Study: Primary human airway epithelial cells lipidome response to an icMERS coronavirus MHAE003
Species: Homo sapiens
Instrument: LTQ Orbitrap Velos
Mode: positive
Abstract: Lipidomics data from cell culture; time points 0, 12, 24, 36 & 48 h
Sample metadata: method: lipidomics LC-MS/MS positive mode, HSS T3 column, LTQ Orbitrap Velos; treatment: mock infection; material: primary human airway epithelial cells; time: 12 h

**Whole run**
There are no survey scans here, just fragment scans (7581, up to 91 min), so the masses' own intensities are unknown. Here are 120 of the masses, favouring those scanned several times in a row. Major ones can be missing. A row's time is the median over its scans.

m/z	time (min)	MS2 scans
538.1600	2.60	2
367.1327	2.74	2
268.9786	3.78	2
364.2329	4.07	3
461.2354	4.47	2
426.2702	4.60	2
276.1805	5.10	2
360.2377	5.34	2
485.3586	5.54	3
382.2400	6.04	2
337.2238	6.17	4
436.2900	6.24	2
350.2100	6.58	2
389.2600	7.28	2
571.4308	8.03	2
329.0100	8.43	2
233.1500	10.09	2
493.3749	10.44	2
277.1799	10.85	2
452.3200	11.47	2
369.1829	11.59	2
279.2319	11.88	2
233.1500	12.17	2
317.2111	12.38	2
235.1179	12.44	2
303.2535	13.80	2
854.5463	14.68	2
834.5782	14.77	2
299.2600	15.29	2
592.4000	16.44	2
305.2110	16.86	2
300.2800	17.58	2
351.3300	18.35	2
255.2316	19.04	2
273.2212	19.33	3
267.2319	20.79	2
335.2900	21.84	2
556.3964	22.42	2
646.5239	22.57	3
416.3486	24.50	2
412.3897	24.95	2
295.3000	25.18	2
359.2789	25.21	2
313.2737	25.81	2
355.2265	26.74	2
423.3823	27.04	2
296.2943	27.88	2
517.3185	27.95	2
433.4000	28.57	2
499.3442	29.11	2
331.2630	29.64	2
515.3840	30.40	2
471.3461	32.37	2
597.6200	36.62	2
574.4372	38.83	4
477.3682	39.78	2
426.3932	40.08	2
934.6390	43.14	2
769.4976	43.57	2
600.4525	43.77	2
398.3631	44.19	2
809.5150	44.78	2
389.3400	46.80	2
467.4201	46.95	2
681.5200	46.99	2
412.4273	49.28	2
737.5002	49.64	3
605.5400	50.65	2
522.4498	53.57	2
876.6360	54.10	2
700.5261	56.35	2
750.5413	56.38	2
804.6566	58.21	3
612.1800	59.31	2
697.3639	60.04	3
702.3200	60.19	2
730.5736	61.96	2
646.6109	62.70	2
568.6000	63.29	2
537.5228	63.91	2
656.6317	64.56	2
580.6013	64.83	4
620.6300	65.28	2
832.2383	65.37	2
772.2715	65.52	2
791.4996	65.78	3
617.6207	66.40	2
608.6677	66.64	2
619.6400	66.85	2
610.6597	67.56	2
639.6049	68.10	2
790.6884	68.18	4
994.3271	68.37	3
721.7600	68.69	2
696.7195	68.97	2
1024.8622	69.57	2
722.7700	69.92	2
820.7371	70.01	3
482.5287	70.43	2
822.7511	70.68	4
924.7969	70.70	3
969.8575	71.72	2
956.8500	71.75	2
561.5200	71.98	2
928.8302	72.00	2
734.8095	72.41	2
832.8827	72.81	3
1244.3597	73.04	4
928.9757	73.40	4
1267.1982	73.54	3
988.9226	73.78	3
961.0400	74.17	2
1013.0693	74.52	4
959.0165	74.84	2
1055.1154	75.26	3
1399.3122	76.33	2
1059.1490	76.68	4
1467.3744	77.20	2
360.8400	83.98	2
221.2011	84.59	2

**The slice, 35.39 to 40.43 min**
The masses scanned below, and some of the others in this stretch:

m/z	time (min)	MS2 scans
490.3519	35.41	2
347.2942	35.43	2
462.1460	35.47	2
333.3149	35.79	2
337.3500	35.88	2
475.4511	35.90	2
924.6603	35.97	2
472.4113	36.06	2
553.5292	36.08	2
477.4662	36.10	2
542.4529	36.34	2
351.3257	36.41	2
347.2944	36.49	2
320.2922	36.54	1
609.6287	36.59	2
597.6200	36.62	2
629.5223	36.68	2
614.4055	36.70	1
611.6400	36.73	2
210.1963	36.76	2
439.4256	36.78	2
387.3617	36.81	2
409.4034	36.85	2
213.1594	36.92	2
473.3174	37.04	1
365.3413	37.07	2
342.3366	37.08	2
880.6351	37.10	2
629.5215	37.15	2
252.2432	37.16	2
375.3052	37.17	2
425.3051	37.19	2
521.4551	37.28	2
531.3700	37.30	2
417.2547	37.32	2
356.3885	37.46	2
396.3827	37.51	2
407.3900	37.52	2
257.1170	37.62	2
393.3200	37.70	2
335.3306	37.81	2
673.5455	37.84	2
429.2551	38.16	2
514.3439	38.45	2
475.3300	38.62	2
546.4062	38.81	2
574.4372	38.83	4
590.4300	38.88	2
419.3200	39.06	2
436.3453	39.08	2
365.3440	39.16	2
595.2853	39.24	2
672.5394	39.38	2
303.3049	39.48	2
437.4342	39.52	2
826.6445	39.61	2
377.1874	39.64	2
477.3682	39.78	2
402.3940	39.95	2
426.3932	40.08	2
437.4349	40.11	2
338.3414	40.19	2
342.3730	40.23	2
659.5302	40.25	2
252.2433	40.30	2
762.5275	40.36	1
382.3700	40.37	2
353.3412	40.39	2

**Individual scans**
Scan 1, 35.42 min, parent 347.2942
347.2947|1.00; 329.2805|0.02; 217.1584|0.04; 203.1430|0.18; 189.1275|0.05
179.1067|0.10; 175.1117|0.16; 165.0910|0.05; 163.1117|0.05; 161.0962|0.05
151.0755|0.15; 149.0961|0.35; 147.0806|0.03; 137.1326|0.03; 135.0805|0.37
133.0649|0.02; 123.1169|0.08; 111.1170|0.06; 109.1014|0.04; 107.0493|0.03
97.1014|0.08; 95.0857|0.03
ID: Composition C23H39O2+; not identified further. Estimated probability 0.93.
Assigned peaks:
- 347.2947: precursor
- 217.1584: C15H21O+
- 203.1430: C14H19O+
- 189.1275: C13H17O+
- 179.1067: C11H15O2+
- 175.1117: C12H15O+
- 165.0910: C10H13O2+
- 163.1117: C11H15O+
- 161.0962: C11H13O+
- 151.0755: C9H11O2+
- 149.0961: C10H13O+
- 147.0806: C10H11O+
- 137.1326: C10H17+
- 135.0805: C9H11O+
- 133.0649: C9H9O+
- 123.1169: C9H15+
- 111.1170: C8H15+
- 109.1014: C8H13+
- 107.0493: C7H7O+
- 97.1014: C7H13+
- 95.0857: C7H11+

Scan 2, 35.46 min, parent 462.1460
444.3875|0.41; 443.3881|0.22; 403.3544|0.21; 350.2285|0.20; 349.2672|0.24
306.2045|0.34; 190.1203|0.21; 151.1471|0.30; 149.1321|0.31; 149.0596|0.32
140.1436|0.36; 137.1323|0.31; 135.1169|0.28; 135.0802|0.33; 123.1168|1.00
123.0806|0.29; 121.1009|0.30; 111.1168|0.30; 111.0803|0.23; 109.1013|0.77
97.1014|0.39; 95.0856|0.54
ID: Ion C22H30ClNNaO4S+, likely [M+Na]+ of C22H30ClNO4S; structure open. Estimated probability 0.75.
Possible structures for C22H30ClNO4S [M+Na]+ (probability):
- Cc1cc(Cl)ccc1S(=O)(=O)NCC1C2CCC(CC2)C1C=CCCCC(=O)O (0.38)
- other (0.62)
Assigned peaks:
- 190.1203: C10H17NNaO+
- 151.1471: C11H19+
- 149.1321: C11H17+
- 149.0596: C9H9O2+
- 140.1436: C9H18N+
- 137.1323: C10H17+
- 135.1169: C10H15+
- 135.0802: C9H11O+
- 123.1168: C9H15+
- 123.0806: C8H11O+
- 121.1009: C9H13+
- 111.1168: C8H15+
- 111.0803: C7H11O+
- 109.1013: C8H13+
- 97.1014: C7H13+
- 95.0856: C7H11+

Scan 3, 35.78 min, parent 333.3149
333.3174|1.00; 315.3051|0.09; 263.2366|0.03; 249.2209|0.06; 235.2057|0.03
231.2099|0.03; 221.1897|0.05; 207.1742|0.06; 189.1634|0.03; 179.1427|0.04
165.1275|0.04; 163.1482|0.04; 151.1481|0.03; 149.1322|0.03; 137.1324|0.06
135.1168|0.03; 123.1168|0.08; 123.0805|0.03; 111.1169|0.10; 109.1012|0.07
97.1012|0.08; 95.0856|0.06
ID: Composition C23H41O+; not identified further. Estimated probability 0.99.
Assigned peaks:
- 333.3174: precursor
- 315.3051: C23H39+
- 263.2366: C18H31O+
- 249.2209: C17H29O+
- 235.2057: C16H27O+
- 231.2099: C17H27+
- 221.1897: C15H25O+
- 207.1742: C14H23O+
- 189.1634: C14H21+
- 179.1427: C12H19O+
- 165.1275: C11H17O+
- 163.1482: C12H19+
- 151.1481: C11H19+
- 149.1322: C11H17+
- 137.1324: C10H17+
- 135.1168: C10H15+
- 123.1168: C9H15+
- 123.0805: C8H11O+
- 111.1169: C8H15+
- 109.1012: C8H13+
- 97.1012: C7H13+
- 95.0856: C7H11+

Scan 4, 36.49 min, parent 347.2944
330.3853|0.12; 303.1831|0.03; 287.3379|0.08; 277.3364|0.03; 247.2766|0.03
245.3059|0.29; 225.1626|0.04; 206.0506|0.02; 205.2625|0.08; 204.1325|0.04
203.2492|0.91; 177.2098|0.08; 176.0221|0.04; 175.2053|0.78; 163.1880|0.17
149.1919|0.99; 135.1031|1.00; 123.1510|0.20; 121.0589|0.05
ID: Composition C23H39O2+; not identified further. A better scan would help confirm this. Much of the strong signal is not assigned to this ion.

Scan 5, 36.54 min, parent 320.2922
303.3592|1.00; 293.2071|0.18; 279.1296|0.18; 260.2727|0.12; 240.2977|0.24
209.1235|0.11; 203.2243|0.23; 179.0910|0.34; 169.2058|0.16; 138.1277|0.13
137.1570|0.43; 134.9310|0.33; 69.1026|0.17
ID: Mass differences fit C2H4O2 to 260.2727.

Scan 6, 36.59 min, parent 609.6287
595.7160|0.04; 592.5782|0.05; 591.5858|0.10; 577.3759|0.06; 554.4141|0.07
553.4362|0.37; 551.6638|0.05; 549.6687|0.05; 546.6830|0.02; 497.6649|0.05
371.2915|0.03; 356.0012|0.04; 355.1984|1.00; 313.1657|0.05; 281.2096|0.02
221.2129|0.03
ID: Reads as siloxane background ion. A better scan would help confirm this. Estimated probability 0.93.

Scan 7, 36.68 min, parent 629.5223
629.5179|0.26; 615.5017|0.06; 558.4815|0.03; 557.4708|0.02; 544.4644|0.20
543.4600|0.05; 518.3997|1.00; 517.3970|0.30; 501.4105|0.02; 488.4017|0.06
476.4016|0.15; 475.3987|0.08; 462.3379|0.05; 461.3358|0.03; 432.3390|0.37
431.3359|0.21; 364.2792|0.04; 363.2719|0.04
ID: Reads as inorganic or metal-containing ion. A better scan would help confirm this. Estimated probability 0.78.

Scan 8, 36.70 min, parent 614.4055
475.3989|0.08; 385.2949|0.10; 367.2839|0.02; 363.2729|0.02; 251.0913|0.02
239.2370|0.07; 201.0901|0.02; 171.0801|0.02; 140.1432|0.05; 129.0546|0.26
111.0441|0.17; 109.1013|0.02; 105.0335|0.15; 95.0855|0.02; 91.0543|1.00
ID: Ion C36H56NO7+, likely [M+NH4]+ of C36H52O7; structure open. Estimated probability 0.86.
Possible structures for C36H52O7 [M+NH4]+ (probability):
- CCCCCCCCCCCCCCCC(=O)OCC(O)C1OC(c2ccccc2)OC2COC(c3ccccc3)OC21 (0.18)
- CC(C)CCCCCCCCCCCCC(=O)OCC(O)C1OC(c2ccccc2)OC2COC(c3ccccc3)OC21 (0.10)
- other (0.72)
Assigned peaks:
- 385.2949: C22H41O5+
- 239.2370: C16H31O+
- 129.0546: C6H9O3+
- 111.0441: C6H7O2+
- 105.0335: C7H5O+
- 91.0543: C7H7+

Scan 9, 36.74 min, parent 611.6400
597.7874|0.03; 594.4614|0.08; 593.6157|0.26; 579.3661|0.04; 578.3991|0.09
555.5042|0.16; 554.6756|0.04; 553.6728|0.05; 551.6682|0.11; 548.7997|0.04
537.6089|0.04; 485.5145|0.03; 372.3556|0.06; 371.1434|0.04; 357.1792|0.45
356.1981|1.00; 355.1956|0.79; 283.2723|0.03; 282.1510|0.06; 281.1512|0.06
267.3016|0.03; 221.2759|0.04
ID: Reads as siloxane background ion. A better scan would help confirm this. Estimated probability 0.93.

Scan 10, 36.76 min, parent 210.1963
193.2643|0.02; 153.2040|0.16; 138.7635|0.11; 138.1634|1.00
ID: Composition C12H24N3+; not identified further. A better scan would help confirm this. Much of the strong signal is not assigned to this ion.

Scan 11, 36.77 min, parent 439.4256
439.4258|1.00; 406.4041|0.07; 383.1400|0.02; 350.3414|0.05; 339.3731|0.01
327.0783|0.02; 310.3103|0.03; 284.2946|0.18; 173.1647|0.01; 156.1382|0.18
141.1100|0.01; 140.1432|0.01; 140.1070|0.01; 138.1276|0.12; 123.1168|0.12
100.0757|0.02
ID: [M+H]+ of C27H54N2O2; a weak lead is CCCCCCCCCCCCCCCCCC(=O)NC1CC(C)(C)N(O)C(C)(C)C1 or something close to it. Estimated probability 0.63. Likely class: Fatty Acyls.
Assigned peaks:
- 439.4258: precursor
- 350.3414: C23H44NO+
- 339.3731: C22H47N2+
- 310.3103: C20H40NO+
- 284.2946: C18H38NO+
- 156.1382: C9H18NO+
- 140.1432: C9H18N+
- 140.1070: C8H14NO+
- 138.1276: C9H16N+
- 123.1168: C9H15+
- 100.0757: C5H10NO+

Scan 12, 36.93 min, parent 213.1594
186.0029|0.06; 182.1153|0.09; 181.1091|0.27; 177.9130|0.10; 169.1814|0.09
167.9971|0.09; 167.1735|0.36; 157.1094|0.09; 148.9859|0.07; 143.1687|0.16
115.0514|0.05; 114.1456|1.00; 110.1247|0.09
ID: Best ion formula, uncertain: C11H21N2O2+. Much of the strong signal is not assigned to this ion.

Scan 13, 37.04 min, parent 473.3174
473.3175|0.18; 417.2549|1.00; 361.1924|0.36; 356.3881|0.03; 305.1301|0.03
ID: Ion C29H46O3P+, likely [M+H]+ of C29H45O3P; structure open. Estimated probability 0.70. Likely class: Benzene and substituted derivatives.
Assigned peaks:
- 473.3175: precursor
- 417.2549: C25H38O3P+
- 361.1924: C21H30O3P+

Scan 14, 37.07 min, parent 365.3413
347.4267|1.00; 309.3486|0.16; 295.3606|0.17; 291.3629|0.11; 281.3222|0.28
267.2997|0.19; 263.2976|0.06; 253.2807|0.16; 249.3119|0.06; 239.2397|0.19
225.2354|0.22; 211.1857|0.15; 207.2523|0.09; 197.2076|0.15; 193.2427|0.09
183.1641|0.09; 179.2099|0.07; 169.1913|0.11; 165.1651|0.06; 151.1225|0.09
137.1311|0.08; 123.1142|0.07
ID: Composition C24H45O2+; not identified further. A better scan would help confirm this. Much of the strong signal is not assigned to this ion.

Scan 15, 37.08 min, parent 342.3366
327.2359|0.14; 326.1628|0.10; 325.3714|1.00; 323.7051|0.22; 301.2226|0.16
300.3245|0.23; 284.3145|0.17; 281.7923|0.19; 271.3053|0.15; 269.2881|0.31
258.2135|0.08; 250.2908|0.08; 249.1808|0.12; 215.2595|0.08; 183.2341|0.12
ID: Best ion formula, uncertain: C21H44NO2+. Much of the strong signal is not assigned to this ion.

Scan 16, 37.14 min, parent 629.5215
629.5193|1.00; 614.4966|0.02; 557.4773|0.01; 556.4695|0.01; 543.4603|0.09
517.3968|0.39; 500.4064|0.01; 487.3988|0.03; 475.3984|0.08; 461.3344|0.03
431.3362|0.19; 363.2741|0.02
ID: Reads as inorganic or metal-containing ion. A better scan would help confirm this. Estimated probability 0.78.

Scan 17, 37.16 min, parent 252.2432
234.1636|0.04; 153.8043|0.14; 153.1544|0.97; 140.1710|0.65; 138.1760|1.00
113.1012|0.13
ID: Composition C15H30N3+; not identified further. A better scan would help confirm this. Much of the strong signal is not assigned to this ion.

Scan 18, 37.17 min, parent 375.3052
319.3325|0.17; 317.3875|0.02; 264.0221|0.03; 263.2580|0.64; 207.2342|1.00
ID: Best ion formula, uncertain: C28H39+. A better scan would help confirm this. Much of the strong signal is not assigned to this ion.

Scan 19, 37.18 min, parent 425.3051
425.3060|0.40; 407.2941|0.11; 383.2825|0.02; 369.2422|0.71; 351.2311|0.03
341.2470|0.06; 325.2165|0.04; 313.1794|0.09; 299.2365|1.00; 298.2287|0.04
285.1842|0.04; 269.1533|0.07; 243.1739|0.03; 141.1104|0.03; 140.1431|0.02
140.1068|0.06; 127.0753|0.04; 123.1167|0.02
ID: Composition C28H41O3+; not identified further. Estimated probability 0.94.
Assigned peaks:
- 425.3060: precursor
- 407.2941: C28H39O2+
- 369.2422: C24H33O3+
- 341.2470: C23H33O2+
- 325.2165: C22H29O2+
- 313.1794: C20H25O3+
- 299.2365: C21H31O+
- 285.1842: C19H25O2+
- 269.1533: C18H21O2+

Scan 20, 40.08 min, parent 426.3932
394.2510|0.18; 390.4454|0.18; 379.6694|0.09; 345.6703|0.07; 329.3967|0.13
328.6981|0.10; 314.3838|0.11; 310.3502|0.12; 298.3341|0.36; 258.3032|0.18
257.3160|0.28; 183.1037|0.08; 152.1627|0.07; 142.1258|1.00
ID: Best ion formula, uncertain: C26H52NO3+. Much of the strong signal is not assigned to this ion.

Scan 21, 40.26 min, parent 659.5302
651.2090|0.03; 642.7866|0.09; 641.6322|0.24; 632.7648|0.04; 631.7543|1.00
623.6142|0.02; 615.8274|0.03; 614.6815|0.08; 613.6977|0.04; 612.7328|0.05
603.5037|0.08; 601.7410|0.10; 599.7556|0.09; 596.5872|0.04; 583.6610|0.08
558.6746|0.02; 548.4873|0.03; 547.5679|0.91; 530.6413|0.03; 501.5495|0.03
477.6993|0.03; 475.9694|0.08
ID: Reads as inorganic or metal-containing ion. A better scan would help confirm this. Estimated probability 0.61.

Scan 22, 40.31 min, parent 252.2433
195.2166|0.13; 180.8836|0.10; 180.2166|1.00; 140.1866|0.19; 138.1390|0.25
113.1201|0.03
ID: Composition C15H30N3+; not identified further. A better scan would help confirm this. Much of the strong signal is not assigned to this ion.

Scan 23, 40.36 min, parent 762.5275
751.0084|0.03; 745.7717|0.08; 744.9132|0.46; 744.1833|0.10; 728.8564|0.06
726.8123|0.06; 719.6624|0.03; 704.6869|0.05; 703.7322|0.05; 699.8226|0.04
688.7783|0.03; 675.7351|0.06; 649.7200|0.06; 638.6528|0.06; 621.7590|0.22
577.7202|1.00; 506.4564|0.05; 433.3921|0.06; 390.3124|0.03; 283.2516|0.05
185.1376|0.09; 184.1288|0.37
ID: Best ion formula, uncertain: C40H77NO10P+. A better scan would help confirm this. Much of the strong signal is not assigned to this ion.

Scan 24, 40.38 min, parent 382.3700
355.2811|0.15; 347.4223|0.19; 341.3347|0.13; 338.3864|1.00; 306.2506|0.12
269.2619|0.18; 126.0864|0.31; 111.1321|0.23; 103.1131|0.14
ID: Best ion formula, uncertain: C24H48NO2+. A better scan would help confirm this. Much of the strong signal is not assigned to this ion.

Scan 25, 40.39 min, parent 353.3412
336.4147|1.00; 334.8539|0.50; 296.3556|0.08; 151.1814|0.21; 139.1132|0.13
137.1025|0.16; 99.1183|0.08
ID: Composition C23H45O2+; not identified further. A better scan would help confirm this. Much of the strong signal is not assigned to this ion.

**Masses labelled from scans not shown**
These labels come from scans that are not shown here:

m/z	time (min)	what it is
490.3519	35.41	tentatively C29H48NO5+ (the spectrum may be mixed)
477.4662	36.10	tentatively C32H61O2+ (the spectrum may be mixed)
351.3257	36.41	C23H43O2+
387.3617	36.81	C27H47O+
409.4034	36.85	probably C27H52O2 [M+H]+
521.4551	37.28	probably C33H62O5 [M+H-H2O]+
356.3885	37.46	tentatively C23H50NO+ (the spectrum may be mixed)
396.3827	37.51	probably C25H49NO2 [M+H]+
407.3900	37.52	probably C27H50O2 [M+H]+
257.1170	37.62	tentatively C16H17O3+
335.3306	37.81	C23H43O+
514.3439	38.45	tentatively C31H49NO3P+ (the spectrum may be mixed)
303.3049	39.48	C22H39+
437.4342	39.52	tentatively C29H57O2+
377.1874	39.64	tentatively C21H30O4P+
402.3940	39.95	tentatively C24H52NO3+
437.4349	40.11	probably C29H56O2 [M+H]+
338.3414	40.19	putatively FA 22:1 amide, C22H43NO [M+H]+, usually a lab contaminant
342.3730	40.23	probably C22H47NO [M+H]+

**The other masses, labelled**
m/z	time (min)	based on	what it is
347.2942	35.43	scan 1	C23H39O2+
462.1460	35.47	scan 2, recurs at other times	probably C22H30ClNO4S [M+Na]+ (perhaps background, or a peak's tail)
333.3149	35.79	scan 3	C23H41O+
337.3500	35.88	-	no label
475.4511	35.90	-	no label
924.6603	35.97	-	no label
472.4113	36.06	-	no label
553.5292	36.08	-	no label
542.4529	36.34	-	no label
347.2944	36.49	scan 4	probably C23H39O2+ (the spectrum may be mixed)
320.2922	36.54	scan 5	no label
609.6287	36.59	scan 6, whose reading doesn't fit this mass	no label
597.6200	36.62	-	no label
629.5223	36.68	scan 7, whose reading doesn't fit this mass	no label
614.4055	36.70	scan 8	probably C36H52O7 [M+NH4]+
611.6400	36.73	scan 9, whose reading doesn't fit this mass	no label
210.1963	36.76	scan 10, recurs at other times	probably C12H24N3+ (the spectrum may be mixed) (perhaps background, or a peak's tail)
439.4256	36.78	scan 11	tentatively CCCCCCCCCCCCCCCCCC(=O)NC1CC(C)(C)N(O)C(C)(C)C1 or an isomer, C27H54N2O2 [M+H]+, usually a lab contaminant
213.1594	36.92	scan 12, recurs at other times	tentatively C11H21N2O2+ (the spectrum may be mixed) (perhaps background, or a peak's tail)
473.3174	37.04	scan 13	probably C29H45O3P [M+H]+
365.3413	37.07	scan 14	probably C24H45O2+ (the spectrum may be mixed)
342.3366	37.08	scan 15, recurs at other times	tentatively C21H44NO2+ (the spectrum may be mixed) (perhaps background, or a peak's tail)
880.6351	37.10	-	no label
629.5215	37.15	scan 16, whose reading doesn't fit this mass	no label
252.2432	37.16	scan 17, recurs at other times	probably C15H30N3+ (the spectrum may be mixed) (perhaps background, or a peak's tail)
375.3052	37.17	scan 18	tentatively C28H39+ (the spectrum may be mixed)
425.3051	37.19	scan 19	C28H41O3+
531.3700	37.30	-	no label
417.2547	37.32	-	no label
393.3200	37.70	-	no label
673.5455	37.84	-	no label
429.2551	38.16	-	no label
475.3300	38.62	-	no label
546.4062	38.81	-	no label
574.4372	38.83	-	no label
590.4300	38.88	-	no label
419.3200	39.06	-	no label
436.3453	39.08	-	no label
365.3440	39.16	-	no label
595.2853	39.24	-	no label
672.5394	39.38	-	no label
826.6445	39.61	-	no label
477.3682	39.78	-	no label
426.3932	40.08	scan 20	tentatively C26H52NO3+ (the spectrum may be mixed)
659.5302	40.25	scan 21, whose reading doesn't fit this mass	no label
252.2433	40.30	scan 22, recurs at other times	probably C15H30N3+ (the spectrum may be mixed) (perhaps background, or a peak's tail)
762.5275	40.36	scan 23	tentatively C40H77NO10P+ (the spectrum may be mixed)
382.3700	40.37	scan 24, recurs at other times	tentatively C24H48NO2+ (the spectrum may be mixed) (perhaps background, or a peak's tail)
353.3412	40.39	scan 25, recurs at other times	probably C23H45O2+ (the spectrum may be mixed) (perhaps background, or a peak's tail)